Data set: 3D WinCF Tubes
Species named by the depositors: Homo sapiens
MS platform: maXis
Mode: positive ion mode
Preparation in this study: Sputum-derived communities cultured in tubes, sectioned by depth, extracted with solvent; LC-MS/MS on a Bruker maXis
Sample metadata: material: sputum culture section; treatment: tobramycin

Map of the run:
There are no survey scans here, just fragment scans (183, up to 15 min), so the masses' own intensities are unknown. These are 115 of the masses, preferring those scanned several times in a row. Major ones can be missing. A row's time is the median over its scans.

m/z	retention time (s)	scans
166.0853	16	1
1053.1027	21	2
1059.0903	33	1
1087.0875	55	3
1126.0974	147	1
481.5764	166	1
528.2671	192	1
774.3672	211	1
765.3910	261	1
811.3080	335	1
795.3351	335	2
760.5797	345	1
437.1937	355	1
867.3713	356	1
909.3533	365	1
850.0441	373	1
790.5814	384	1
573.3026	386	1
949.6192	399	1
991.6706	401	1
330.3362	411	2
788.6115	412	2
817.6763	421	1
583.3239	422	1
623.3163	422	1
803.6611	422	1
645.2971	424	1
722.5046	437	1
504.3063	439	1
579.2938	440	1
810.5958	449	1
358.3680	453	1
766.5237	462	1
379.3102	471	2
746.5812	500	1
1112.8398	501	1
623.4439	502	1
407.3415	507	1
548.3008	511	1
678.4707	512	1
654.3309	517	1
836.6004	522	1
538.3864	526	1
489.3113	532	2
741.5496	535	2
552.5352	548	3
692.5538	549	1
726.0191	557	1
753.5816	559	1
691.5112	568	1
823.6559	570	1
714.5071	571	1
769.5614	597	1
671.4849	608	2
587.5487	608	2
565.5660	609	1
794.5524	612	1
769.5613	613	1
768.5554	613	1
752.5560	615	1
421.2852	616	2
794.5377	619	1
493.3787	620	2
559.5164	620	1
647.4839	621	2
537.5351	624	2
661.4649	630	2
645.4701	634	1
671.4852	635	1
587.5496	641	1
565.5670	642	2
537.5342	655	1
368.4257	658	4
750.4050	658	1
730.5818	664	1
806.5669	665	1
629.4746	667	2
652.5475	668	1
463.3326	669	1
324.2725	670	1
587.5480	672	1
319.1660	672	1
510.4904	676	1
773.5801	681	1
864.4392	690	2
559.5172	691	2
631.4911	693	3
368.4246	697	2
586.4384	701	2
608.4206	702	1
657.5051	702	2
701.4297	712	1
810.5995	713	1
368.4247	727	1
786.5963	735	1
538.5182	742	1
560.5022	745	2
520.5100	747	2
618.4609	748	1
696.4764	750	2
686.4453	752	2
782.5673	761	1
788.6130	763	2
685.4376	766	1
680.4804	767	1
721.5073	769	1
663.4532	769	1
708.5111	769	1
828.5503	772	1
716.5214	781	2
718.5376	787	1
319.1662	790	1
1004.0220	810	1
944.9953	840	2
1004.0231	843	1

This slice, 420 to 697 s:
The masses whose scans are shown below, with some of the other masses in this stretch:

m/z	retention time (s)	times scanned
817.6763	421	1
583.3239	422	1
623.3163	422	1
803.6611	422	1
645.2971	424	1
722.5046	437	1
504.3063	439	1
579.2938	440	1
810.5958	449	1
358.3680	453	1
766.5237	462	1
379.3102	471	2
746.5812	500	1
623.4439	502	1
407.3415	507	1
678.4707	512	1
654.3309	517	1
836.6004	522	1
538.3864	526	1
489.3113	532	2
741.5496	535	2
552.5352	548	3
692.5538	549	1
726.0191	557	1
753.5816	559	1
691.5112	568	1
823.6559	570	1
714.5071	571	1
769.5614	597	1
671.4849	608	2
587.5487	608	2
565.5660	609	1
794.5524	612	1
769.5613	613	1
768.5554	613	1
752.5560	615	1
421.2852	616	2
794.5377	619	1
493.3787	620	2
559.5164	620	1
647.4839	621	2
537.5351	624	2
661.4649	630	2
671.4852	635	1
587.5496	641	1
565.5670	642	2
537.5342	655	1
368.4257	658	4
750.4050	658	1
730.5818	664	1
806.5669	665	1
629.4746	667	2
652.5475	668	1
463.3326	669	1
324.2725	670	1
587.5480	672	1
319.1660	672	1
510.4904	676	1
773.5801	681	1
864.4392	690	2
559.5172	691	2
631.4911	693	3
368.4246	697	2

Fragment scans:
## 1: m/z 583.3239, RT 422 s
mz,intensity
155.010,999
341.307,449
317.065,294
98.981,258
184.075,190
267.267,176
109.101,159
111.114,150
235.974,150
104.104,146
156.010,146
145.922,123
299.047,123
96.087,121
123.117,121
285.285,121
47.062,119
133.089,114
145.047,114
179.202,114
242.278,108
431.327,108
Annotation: Tentative composition C27H52O11P+. This ion alone may not settle the call.

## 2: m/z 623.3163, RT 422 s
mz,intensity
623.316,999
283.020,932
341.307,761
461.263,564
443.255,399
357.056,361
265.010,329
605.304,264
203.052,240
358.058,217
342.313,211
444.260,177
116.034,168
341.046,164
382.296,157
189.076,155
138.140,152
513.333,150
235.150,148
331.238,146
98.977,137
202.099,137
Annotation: A weak lead: LPI 18:0, C27H53O12P, [M+Na]+. This scan alone may not settle the call. Estimated probability 0.69.
Assigned peaks: 189.076 C8H13O5+; 203.052 C6H12NaO6+; 341.307 C21H41O3+; 443.255 C21H41NaO6P+; 461.263 C21H43NaO7P+; 605.304 C27H51NaO11P+ loss of H2O; 623.316 C27H53NaO12P+ precursor

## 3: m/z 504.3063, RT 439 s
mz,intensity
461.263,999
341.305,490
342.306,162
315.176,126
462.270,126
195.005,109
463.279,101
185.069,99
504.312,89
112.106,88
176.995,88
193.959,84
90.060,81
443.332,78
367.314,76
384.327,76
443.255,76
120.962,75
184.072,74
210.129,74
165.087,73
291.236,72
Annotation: Likely the lipid LPE 18:0 (C23H48NO7P, [M+Na]+). Estimated probability 0.82.
Assigned peaks: 341.305 C21H41O3+; 367.314 C21H44NaO3+; 443.255 C21H41NaO6P+ loss of C2H7NO; 461.263 C21H43NaO7P+ loss of C2H5N

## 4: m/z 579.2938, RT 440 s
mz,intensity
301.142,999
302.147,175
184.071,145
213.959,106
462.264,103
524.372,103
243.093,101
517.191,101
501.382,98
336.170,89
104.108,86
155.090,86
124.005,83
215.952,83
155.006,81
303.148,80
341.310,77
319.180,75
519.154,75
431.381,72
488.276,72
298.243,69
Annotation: Tentative composition C32H44NaO8+. This spectrum alone may not be enough to confirm it. Estimated probability 0.62.

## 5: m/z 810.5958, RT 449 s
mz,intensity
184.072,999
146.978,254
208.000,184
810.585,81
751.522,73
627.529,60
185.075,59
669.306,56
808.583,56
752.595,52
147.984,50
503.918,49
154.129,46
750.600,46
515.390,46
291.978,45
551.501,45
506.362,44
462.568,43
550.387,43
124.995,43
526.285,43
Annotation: Likely the lipid PC 38:4 (C46H84NO8P, [M+H]+). Estimated probability 0.82.
Assigned peaks: 208.000 C5H7NO6P+; 506.362 C26H53NO6P+; 550.387 C28H57NO7P+; 551.501 C35H67O4+; 751.522 C43H76O8P+ loss of C3H9N

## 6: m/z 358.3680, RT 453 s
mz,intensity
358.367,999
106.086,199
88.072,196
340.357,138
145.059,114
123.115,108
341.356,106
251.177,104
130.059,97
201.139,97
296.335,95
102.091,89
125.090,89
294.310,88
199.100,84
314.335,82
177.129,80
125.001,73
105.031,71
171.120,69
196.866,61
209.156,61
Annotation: Composition C22H48NO2+; not identified further.

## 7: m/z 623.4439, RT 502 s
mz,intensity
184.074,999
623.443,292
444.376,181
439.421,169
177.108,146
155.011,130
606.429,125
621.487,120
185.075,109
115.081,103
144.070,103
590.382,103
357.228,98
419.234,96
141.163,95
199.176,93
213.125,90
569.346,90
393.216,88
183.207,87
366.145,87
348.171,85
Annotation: Tentative composition C31H64N2O8P+. This scan alone may not settle the call. Estimated probability 0.61.
Assigned peaks: 141.163 C10H21+; 393.216 C17H34N2O6P+; 439.421 C27H55N2O2+; 623.443 C31H64N2O8P+ precursor

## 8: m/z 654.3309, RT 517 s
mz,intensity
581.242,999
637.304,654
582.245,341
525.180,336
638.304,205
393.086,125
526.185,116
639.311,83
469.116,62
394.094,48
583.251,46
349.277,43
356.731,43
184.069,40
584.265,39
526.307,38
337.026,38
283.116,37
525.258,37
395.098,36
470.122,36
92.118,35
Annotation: Tentative composition C33H54NO8P2+. This spectrum alone may not be enough to confirm it. Estimated probability 0.63.
Assigned peaks: 393.086 C15H23O8P2+; 394.094 C18H22NO5P2+; 469.116 C21H27O8P2+; 525.180 C25H35O8P2+; 581.242 C29H43O8P2+ loss of C4H11N; 637.304 C33H51O8P2+ loss of NH3
Possible structures for C33H50O8P2 [M+NH4]+ (probability): CC(C)(C)c1ccc(OP2(=O)OCC3(CO2)COP(=O)(Oc2ccc(C(C)(C)C)cc2C(C)(C)C)OC3)c(C(C)(C)C)c1, p=30%; other, p=70%

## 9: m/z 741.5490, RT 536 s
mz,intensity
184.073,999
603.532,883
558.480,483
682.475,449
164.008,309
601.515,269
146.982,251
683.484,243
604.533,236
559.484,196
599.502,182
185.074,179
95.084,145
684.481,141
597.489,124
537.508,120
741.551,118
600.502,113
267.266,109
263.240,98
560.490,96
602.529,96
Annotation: Mass differences fit C3H9N to 682.475. No formula scored well. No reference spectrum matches.

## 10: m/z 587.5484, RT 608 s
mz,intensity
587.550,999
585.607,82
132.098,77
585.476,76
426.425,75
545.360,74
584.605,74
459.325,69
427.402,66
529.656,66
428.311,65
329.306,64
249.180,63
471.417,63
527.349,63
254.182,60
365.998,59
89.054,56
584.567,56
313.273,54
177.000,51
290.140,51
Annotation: Composition C36H72N2NaO2+; not identified further. This ion alone may not settle the call.

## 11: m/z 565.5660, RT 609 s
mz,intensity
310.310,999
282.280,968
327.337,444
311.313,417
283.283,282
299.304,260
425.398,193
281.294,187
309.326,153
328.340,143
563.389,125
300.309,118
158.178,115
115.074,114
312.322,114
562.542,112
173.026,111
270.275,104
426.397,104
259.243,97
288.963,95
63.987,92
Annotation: Tentative composition C36H73N2O2+. Estimated probability 0.58.
Assigned peaks: 115.074 C6H11O2+; 259.243 C19H31+; 281.294 C18H37N2+; 282.280 C18H36NO+; 299.304 C18H39N2O+; 309.326 C20H41N2+; 310.310 C20H40NO+; 327.337 C20H43N2O+
Possible structures for C36H72N2O2 [M+H]+ (probability): N-[2-(hexadecanoylamino)ethyl]octadecanamide, CCCCCCCCCCCCCCCCCC(=O)NCCNC(=O)CCCCCCCCCCCCCCC, p=29%; N-[4-(hexadecanoylamino)butyl]hexadecanamide, CCCCCCCCCCCCCCCC(=O)NCCCCNC(=O)CCCCCCCCCCCCCCC, p=10%; other, p=61%

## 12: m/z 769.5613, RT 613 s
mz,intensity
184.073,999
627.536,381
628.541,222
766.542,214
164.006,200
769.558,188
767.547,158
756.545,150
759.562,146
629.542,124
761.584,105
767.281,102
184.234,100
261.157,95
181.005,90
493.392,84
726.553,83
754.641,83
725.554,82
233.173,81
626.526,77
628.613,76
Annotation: Tentative composition C43H79NO8P+. What was isolated is the M+1 isotope of that ion. Estimated probability 0.67.

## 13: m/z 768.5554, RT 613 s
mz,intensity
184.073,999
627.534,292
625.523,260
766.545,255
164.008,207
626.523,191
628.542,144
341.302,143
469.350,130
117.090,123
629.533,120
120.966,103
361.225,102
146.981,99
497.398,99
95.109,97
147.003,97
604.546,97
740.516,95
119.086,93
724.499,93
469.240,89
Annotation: Tentative composition C43H79NO8P+. Estimated probability 0.75. Likely class: Glycerophospholipids.
Assigned peaks: 117.090 C6H13O2+; 119.086 C9H11+; 341.302 C21H41O3+; 626.523 C37H73NO4P+; 627.534 C41H71O4+; 628.542 C37H75NO4P+; 740.516 C41H75NO8P+ loss of C2H4

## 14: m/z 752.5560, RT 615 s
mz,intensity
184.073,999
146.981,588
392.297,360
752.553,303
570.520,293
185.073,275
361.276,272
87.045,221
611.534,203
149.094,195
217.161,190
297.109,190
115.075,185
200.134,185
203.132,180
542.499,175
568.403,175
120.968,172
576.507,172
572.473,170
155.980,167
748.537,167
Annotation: Tentative composition C43H79NO7P+. Estimated probability 0.65. Likely class: Glycerophospholipids.
Assigned peaks: 87.045 C4H7O2+; 115.075 C6H11O2+; 120.968 C2H2O4P+; 149.094 C10H13O+; 572.473 C33H67NO4P+; 611.534 C41H71O3+; 752.553 C43H79NO7P+ precursor

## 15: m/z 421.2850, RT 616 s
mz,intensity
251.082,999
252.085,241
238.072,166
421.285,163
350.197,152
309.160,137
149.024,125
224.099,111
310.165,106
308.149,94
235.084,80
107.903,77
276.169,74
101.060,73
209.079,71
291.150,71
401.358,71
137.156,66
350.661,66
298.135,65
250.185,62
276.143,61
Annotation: Tentative composition C27H37N2O2+. Estimated probability 0.66. Likely class: Anthracenes.
Assigned peaks: 101.060 C5H9O2+; 235.084 C15H11N2O+; 251.082 C15H11N2O2+; 291.150 C19H19N2O+; 309.160 C19H21N2O2+; 421.285 C27H37N2O2+ precursor
Possible structures for C27H36N2O2 [M+H]+ (probability): 1-(2-ethylhexylamino)-4-(pentylamino)anthracene-9,10-dione, CCCCCNc1ccc(NCC(CC)CCCC)c2c1C(=O)c1ccccc1C2=O, p=38%; CCCCC(CC)CNc1ccc(NCCC(C)C)c2c1C(=O)c1ccccc1C2=O, p=10%; other, p=52%

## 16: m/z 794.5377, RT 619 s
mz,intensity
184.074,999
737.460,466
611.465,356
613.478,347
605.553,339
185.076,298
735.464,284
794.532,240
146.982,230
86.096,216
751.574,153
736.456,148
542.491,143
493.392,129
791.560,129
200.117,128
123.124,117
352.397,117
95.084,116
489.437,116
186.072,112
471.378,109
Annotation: Mass differences fit C3H9N to 735.464. Fragments with one fitting formula: 86.096 C5H12N+. No formula scored well. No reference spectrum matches.

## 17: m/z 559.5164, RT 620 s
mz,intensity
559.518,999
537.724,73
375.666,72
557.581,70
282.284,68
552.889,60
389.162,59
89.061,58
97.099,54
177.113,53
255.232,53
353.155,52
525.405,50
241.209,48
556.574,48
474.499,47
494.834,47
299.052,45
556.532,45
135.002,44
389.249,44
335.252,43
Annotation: Composition C34H68N2NaO2+; not identified further. This ion alone may not settle the call.

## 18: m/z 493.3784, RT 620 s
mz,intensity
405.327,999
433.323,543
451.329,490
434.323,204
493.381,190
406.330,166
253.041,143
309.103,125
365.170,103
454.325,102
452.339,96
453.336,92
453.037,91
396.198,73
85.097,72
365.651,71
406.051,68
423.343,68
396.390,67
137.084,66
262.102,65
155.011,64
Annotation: Mass differences fit C3H6 to 451.329. Formula candidates: C32H49N2O2+ 0.20. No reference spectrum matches.

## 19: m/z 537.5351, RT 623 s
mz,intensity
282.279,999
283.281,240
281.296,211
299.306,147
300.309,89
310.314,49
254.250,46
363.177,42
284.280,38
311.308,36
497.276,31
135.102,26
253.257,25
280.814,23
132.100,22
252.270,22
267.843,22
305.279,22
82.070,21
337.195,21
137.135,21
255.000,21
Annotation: [M+H]+ of C34H68N2O2; a weak lead is N-[2-(hexadecanoylamino)ethyl]hexadecanamide, CCCCCCCCCCCCCCCC(=O)NCCNC(=O)CCCCCCCCCCCCCCC or something close to it. This scan alone may not settle the call. Estimated probability 0.50.
Assigned peaks: 281.296 C18H37N2+; 282.279 C18H36NO+; 299.306 C18H39N2O+
Possible structures for C34H68N2O2 [M+H]+ (probability): N-[2-(hexadecanoylamino)ethyl]hexadecanamide, CCCCCCCCCCCCCCCC(=O)NCCNC(=O)CCCCCCCCCCCCCCC, p=32%; other, p=68%

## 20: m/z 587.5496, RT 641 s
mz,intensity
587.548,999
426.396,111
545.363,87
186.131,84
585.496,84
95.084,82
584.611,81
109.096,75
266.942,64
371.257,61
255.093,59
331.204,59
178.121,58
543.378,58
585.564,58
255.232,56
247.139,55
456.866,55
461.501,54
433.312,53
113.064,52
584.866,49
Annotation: Tentative composition C36H72N2NaO2+. This ion alone may not settle the call.

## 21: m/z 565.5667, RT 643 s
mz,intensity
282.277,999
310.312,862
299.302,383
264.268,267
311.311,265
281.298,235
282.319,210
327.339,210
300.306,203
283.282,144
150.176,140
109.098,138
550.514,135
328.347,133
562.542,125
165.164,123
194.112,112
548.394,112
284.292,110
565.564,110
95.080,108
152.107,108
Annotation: Tentative composition C36H73N2O2+. Estimated probability 0.58.
Assigned peaks: 152.107 C9H14NO+; 165.164 C12H21+; 264.268 C18H34N+; 282.277 C18H36NO+; 284.292 C18H38NO+; 310.312 C20H40NO+; 327.339 C20H43N2O+; 565.564 C36H73N2O2+ precursor
Possible structures for C36H72N2O2 [M+H]+ (probability): N-[2-(hexadecanoylamino)ethyl]octadecanamide, CCCCCCCCCCCCCCCCCC(=O)NCCNC(=O)CCCCCCCCCCCCCCC, p=29%; N-[4-(hexadecanoylamino)butyl]hexadecanamide, CCCCCCCCCCCCCCCC(=O)NCCCCNC(=O)CCCCCCCCCCCCCCC, p=6%; other, p=65%

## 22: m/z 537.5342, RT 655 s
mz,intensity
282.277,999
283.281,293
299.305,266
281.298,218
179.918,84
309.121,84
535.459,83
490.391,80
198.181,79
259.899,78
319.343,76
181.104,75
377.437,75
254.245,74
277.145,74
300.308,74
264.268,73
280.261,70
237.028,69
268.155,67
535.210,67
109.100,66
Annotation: Tentative composition C34H69N2O2+. Estimated probability 0.60.
Assigned peaks: 109.100 C8H13+; 254.245 C16H32NO+; 264.268 C18H34N+; 280.261 C18H34NO+; 282.277 C18H36NO+; 299.305 C18H39N2O+
Possible structures for C34H68N2O2 [M+H]+ (probability): N-[2-(hexadecanoylamino)ethyl]hexadecanamide, CCCCCCCCCCCCCCCC(=O)NCCNC(=O)CCCCCCCCCCCCCCC, p=20%; 2-hexyl-N-[2-(2-hexyldecanoylamino)ethyl]decanamide, CCCCCCCCC(CCCCCC)C(=O)NCCNC(=O)C(CCCCCC)CCCCCCCC, p=3%; other, p=77%

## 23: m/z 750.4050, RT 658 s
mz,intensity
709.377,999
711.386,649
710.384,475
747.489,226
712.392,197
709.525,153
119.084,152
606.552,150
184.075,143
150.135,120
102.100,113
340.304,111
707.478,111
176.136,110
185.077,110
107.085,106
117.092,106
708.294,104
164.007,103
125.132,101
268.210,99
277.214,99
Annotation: Fragments with one fitting formula: 125.132 C9H17+, 117.092 C6H13O2+. No formula scored well. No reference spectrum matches.

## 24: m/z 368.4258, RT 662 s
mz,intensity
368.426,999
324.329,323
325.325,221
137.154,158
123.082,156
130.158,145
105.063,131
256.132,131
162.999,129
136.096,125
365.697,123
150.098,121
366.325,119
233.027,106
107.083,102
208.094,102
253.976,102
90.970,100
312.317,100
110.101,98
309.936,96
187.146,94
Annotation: Fragments with one fitting formula: 136.096 C5H14NO3+, 130.158 C8H20N+. No formula scored well. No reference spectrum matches.

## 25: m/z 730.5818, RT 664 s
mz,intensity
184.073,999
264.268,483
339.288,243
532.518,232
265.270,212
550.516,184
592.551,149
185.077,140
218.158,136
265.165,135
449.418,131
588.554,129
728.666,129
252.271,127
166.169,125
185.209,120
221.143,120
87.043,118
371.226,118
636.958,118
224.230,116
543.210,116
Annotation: Mass differences fit C6H12O6 to 550.516. Fragments with one fitting formula: 87.043 C4H7O2+. No formula scored well. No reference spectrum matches.

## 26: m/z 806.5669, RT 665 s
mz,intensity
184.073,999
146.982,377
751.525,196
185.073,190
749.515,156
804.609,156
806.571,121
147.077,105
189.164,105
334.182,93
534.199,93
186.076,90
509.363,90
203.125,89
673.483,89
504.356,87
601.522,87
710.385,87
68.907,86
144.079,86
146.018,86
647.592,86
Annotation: Likely the lipid PC 38:6 (C46H80NO8P, [M+H]+). Estimated probability 0.75.
Assigned peaks: 189.164 C14H21+; 509.363 C33H49O4+; 601.522 C39H69O4+; 749.515 C43H74O8P+ loss of C3H7N; 751.525 C43H76O8P+ loss of C3H5N; 806.571 C46H81NO8P+ precursor

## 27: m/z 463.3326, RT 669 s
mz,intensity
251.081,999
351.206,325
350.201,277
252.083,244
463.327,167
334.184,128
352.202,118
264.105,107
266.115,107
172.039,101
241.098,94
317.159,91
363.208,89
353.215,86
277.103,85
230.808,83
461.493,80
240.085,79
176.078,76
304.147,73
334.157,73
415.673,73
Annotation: Tentative composition C30H43N2O2+. Estimated probability 0.61.
Assigned peaks: 172.039 C10H6NO2+; 241.098 C14H13N2O2+; 251.081 C15H11N2O2+; 266.115 C17H16NO2+; 351.206 C22H27N2O2+; 363.208 C23H27N2O2+; 463.327 C30H43N2O2+ precursor
Possible structures for C30H42N2O2 [M+H]+ (probability): 1,4-bis(2-ethylhexylamino)anthracene-9,10-dione, CCCCC(CC)CNc1ccc(NCC(CC)CCCC)c2c1C(=O)c1ccccc1C2=O, p=20%; 1,4-bis(octylamino)anthracene-9,10-dione, CCCCCCCCNc1ccc(NCCCCCCCC)c2c1C(=O)c1ccccc1C2=O, p=10%; 1-(2-ethylhexylamino)-4-(octylamino)anthracene-9,10-dione, CCCCCCCCNc1ccc(NCC(CC)CCCC)c2c1C(=O)c1ccccc1C2=O, p=5%; 1,5-bis(octylamino)anthracene-9,10-dione, CCCCCCCCNc1cccc2c1C(=O)c1cccc(NCCCCCCCC)c1C2=O, p=5%; 7-(dioctylamino)-3-pyridin-4-ylchromen-2-one, CCCCCCCCN(CCCCCCCC)c1ccc2cc(-c3ccncc3)c(=O)oc2c1, p=4%; other, p=56%

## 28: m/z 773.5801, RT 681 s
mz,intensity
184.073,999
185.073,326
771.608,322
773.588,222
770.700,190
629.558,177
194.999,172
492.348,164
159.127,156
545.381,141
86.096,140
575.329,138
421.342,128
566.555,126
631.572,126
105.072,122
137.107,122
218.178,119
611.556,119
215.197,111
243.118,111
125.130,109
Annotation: Ion C42H82N2O8P+, likely [M+NH4]+ of C42H78NO8P; structure open. Estimated probability 0.75.
Assigned peaks: 86.096 C5H12N+

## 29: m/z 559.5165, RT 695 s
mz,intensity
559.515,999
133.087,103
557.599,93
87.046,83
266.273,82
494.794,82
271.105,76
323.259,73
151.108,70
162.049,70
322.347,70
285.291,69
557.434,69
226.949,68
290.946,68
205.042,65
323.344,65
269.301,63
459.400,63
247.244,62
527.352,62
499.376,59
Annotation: Tentative composition C34H68N2NaO2+. This ion alone may not settle the call.

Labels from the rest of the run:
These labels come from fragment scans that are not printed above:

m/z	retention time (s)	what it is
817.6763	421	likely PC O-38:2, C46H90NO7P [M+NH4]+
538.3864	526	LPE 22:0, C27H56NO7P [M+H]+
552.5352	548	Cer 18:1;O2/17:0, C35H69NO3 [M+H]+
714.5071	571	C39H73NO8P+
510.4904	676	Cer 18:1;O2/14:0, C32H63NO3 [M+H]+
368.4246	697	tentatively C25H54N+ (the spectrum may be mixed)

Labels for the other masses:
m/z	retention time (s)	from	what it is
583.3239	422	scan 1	tentatively C27H52O11P+
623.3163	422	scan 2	tentatively LPI 18:0, C27H53O12P [M+Na]+
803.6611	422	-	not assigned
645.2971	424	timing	probably [M+2Na-H]+ of the molecule that gives 623.3163 (tentatively LPI 18:0)
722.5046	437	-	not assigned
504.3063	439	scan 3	likely LPE 18:0, C23H48NO7P [M+Na]+
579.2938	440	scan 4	tentatively C32H44NaO8+
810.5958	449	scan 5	likely PC 38:4, C46H84NO8P [M+H]+
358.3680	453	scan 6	probably C22H48NO2+
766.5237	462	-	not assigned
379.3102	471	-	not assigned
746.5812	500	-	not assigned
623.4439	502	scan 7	tentatively C31H64N2O8P+
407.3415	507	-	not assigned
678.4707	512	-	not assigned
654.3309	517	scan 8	tentatively C33H54NO8P2+
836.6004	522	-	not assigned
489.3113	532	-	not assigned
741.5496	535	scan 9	not assigned
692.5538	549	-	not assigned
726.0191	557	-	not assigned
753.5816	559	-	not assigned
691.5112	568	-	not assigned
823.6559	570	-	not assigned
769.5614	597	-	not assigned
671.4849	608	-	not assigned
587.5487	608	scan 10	probably C36H72N2NaO2+
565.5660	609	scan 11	tentatively C36H73N2O2+
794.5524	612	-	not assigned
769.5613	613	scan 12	perhaps an isotope peak of C43H79NO8P+
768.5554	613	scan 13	tentatively C43H79NO8P+
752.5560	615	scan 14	tentatively C43H79NO7P+
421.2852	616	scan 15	tentatively C27H37N2O2+
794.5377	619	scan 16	not assigned
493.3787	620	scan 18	not assigned
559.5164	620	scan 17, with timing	probably [M+Na]+ of the molecule that gives 537.5351 (tentatively N-[2-(hexadecanoylamino)ethyl]hexadecanamide or an isomer), usually a lab contaminant
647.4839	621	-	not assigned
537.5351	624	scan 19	tentatively N-[2-(hexadecanoylamino)ethyl]hexadecanamide or an isomer, C34H68N2O2 [M+H]+, usually a lab contaminant
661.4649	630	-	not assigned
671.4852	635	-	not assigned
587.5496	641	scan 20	tentatively C36H72N2NaO2+
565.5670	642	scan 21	tentatively C36H73N2O2+
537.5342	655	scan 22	tentatively C34H69N2O2+
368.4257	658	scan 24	not assigned
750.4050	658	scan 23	not assigned
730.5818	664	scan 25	not assigned
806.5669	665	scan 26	likely PC 38:6, C46H80NO8P [M+H]+
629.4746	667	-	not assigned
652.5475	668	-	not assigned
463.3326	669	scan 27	tentatively C30H43N2O2+
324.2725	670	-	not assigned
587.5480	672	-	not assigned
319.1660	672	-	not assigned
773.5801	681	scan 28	probably C42H78NO8P [M+NH4]+
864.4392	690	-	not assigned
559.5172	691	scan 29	tentatively C34H68N2NaO2+
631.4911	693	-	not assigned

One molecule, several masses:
- At 422 s, 2 masses probably come from one molecule, tentatively LPI 18:0 (C27H53O12P): 623.3163 [M+Na]+ and 645.2971 [M+2Na-H]+.
- At 624 s, 2 masses probably come from one molecule, tentatively N-[2-(hexadecanoylamino)ethyl]hexadecanamide or an isomer (C34H68N2O2), usually a lab contaminant: 537.5351 [M+H]+ and 559.5164 [M+Na]+.